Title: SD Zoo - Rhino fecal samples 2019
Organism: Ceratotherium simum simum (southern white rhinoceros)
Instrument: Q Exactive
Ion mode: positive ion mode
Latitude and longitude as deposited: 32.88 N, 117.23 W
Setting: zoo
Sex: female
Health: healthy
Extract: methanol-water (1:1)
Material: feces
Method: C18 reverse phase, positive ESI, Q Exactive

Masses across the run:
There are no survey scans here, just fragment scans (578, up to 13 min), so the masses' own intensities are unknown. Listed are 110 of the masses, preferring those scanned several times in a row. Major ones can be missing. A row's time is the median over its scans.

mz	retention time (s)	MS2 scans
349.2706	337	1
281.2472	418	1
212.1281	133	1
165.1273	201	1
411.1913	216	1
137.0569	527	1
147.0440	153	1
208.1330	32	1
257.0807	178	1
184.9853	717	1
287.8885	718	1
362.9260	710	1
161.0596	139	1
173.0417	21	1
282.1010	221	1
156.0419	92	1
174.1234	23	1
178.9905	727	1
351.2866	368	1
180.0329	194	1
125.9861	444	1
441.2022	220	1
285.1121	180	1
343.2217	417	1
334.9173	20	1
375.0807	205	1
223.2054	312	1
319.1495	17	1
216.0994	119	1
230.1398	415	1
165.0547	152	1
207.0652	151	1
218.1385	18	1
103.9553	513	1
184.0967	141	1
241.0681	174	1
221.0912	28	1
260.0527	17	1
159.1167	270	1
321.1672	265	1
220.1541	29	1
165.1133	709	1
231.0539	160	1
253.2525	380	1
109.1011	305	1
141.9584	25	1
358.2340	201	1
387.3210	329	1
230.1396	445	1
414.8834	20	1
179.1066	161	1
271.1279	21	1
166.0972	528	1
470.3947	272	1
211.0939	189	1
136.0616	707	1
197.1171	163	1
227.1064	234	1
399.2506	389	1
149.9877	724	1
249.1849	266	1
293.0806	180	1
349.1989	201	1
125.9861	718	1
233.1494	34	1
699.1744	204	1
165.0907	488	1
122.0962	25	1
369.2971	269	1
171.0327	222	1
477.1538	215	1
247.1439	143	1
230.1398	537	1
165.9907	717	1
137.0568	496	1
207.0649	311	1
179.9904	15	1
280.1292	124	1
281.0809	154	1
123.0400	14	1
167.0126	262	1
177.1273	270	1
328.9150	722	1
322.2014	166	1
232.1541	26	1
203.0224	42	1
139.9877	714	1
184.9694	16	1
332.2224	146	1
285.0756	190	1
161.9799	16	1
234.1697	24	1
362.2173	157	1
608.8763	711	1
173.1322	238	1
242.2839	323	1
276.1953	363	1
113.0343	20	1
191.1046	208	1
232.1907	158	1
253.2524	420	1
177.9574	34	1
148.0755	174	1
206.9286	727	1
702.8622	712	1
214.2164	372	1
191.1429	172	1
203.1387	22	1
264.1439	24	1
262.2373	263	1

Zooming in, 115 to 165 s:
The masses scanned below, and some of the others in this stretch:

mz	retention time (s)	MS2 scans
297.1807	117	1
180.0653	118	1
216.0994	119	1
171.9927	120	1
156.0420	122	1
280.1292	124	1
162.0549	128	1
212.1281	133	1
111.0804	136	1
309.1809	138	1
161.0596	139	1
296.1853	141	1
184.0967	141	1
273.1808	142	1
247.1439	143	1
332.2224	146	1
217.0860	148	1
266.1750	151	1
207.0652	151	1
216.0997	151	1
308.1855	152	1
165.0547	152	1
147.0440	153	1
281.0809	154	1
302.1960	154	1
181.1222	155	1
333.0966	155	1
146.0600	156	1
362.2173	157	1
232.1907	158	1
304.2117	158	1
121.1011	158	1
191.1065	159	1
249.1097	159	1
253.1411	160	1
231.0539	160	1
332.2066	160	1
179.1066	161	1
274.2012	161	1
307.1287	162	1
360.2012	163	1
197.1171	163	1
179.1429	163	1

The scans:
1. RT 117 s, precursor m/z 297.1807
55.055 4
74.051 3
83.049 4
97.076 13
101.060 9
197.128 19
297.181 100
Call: Fragments: 197.128 C10H17N2O2+, 101.060 C5H9O2+, 97.076 C5H9N2+, 83.049 C5H7O+, 55.055 C4H7+. Tentative composition C15H25N2O4+.

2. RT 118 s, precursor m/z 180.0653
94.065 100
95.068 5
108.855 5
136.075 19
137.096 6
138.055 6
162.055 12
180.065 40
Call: C9H9NO3, seen as [M+H]+; assigned to 4-Acetamidobenzoic acid, CC(=O)Nc1ccc(C(=O)O)cc1. Likely class: Benzene and substituted derivatives.
Structure candidates for C9H9NO3 [M+H]+, most likely first: 91% 4-Acetamidobenzoic acid, CC(=O)Nc1ccc(C(=O)O)cc1 | 9% something else

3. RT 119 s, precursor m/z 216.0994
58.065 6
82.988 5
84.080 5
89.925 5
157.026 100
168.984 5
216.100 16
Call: Assigned product ions: 157.026 C8H6NaO2+, 84.080 C5H10N+, 58.065 C3H8N+. C11H15NNaO2+; most likely C11H15NO2 as [M+Na]+. No structure assigned.
Structure candidates for C11H15NO2 [M+Na]+, most likely first: 13% Heliamine, COc1cc2c(cc1OC)CNCC2 | 87% something else

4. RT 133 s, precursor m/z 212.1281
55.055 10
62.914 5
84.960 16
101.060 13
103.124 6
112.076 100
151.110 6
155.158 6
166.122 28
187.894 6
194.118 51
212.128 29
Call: Ion formula C11H18NO3+; adduct and structure open.

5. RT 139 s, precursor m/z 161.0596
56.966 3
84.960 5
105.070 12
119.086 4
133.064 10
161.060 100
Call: Ion formula C10H9O2+; adduct and structure open.

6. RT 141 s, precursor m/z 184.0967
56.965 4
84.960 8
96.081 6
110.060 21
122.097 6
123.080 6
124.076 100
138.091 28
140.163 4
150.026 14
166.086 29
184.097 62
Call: Fragment formulas: 166.086 C9H12NO2+, 138.091 C8H12NO+, 124.076 C7H10NO+, 123.080 C8H11O+, 122.097 C8H12N+, 110.060 C6H8NO+. C9H14NO3+; most likely C9H13NO3 as [M+H]+. No structure assigned.
Structure candidates for C9H13NO3 [M+H]+, most likely first: 7% CC1(C)OC(=O)C2C(=O)NCCC21 | 4% O=C(O)CC12CCCN1C(=O)CC2 (in silico) | 89% something else

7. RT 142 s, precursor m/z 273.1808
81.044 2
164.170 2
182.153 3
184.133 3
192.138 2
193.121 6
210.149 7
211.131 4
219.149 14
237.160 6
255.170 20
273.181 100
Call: C13H25N2O4+; most likely C13H24N2O4 as [M+H]+. No structure assigned.

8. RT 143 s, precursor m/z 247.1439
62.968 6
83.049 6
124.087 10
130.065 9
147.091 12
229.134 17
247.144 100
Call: Assigned product ions: 229.134 C14H17N2O+, 147.091 C9H11N2+, 130.065 C9H8N+, 83.049 C5H7O+. Ion formula C14H19N2O2+; adduct and structure open.

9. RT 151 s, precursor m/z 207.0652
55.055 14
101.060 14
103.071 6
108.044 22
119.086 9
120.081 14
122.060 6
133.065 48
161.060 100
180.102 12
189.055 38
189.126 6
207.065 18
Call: Assigned ions: 161.060 C10H9O2+, 133.065 C9H9O+. C11H11O4+ fits the precursor's mass; [M+H]+ of C11H10O4. Structure not assigned.

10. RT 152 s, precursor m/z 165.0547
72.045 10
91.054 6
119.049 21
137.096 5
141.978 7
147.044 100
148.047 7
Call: Ion formula C9H9O3+; adduct and structure open.

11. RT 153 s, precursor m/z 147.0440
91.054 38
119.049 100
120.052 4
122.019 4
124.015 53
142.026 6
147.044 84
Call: Ion formula C9H7O2+; adduct and structure open.

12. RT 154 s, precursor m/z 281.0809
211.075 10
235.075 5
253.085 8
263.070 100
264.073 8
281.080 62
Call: C17H13O4+; most likely C17H12O4 as [M+H]+. No structure assigned.

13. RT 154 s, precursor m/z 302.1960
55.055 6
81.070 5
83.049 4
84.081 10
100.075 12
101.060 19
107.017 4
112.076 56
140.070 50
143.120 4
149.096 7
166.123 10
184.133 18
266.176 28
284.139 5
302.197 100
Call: C15H28NO5+; most likely C15H27NO5 as [M+H]+. No structure assigned. Likely class: Fatty Acyls.

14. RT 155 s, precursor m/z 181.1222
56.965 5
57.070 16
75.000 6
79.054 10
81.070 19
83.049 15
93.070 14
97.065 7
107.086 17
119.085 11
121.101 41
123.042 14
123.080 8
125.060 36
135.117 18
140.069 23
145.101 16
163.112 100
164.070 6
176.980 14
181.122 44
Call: Assigned ions: 163.112 C11H15O+, 135.117 C10H15+, 125.060 C7H9O2+, 121.101 C9H13+, 107.086 C8H11+, 81.070 C6H9+. Ion formula C11H17O2+; adduct and structure open.

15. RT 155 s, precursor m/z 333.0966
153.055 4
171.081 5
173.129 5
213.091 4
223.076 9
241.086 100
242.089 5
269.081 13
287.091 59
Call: C17H17O7+; most likely C17H16O7 as [M+H]+. No structure assigned.

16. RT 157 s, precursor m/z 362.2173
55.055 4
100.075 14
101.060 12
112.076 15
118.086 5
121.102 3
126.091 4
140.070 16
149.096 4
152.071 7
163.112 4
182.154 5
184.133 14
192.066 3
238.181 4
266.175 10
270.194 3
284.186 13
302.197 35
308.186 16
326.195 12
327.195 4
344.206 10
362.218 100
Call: C17H32NO7+; most likely C17H31NO7 as [M+H]+. No structure assigned.

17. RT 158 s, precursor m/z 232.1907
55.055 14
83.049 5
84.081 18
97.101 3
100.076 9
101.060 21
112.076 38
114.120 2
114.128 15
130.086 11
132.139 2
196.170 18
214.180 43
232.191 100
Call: C12H26NO3+; most likely C12H25NO3 as [M+H]+. No structure assigned.

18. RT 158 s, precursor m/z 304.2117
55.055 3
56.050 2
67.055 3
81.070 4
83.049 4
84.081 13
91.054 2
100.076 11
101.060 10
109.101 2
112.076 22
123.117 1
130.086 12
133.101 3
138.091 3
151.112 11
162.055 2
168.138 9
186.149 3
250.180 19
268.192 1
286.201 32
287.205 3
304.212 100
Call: C15H30NO5+; most likely C15H29NO5 as [M+H]+. No structure assigned. Likely class: Fatty Acyls.
Structure candidates for C15H29NO5 [M+H]+, most likely first: 11% O=C(O)CCCCCCCC(O)CNCCCCC(=O)O (in silico) | 89% something else

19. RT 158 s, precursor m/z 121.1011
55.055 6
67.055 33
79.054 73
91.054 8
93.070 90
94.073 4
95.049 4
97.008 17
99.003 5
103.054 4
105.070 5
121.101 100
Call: Ion formula C9H13+; adduct and structure open.

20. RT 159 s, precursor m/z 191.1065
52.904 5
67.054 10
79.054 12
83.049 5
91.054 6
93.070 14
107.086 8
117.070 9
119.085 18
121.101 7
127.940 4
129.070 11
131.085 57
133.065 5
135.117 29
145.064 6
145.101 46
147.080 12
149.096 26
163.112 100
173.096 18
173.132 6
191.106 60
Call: Ion formula C12H15O2+; adduct and structure open.

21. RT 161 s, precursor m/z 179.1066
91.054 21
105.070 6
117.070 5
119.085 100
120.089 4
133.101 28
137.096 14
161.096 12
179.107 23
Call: Assigned ions: 133.101 C10H13+, 119.085 C9H11+, 91.054 C7H7+. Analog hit: 3-hydroxy-4,6-nonadienoic acid | CCC=CC=CC(O)CC(=O)O | [M+H-H2O]+ | delta +26.0157 | +C2H2. That gives C11H15O2+. Reads as C2H2 more (two carbons and a double bond). The link is tentative.

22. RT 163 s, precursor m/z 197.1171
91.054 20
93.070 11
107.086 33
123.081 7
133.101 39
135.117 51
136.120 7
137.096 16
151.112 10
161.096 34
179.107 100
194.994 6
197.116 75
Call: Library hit: Loliolide; C11H16O3; [M+H]+; CC1(C)CC(O)CC2(C)OC(=O)C=C12. Compound class: Organoheterocyclic compounds > Benzofurans.

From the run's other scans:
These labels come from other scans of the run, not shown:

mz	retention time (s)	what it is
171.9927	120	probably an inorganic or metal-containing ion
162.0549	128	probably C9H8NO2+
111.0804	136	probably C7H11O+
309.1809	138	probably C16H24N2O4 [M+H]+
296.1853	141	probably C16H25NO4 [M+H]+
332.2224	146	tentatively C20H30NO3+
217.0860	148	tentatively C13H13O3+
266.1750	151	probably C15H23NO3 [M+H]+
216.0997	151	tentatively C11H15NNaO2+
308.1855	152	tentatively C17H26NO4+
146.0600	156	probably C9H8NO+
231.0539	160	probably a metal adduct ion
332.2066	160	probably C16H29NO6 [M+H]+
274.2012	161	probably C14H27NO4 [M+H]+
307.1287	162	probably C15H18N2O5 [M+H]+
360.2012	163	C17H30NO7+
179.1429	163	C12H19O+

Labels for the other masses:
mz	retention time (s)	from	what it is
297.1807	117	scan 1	tentatively C15H25N2O4+
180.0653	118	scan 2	4-Acetamidobenzoic acid, C9H9NO3 [M+H]+
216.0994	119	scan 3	probably C11H15NO2 [M+Na]+
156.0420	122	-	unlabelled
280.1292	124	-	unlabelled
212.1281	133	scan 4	C11H18NO3+
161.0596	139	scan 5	C10H9O2+
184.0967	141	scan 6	probably C9H13NO3 [M+H]+
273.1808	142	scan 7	probably C13H24N2O4 [M+H]+
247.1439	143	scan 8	C14H19N2O2+
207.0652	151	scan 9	probably C11H10O4 [M+H]+
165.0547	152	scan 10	C9H9O3+
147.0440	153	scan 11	C9H7O2+
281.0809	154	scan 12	probably C17H12O4 [M+H]+
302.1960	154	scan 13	probably C15H27NO5 [M+H]+
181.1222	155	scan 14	C11H17O2+
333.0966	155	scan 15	probably C17H16O7 [M+H]+
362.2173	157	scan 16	probably C17H31NO7 [M+H]+
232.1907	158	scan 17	probably C12H25NO3 [M+H]+
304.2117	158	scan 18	probably C15H29NO5 [M+H]+
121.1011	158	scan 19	C9H13+
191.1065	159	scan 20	C12H15O2+
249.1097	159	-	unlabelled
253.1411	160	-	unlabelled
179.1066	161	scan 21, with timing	probably [M+H-H2O]+ of the molecule that gives 197.1171 (putatively Loliolide)
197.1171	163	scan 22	putatively Loliolide, C11H16O3 [M+H]+

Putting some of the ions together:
- At 163 s, 2 masses probably come from one molecule, putatively Loliolide (C11H16O3): 197.1171 [M+H]+ and 179.1066 [M+H-H2O]+.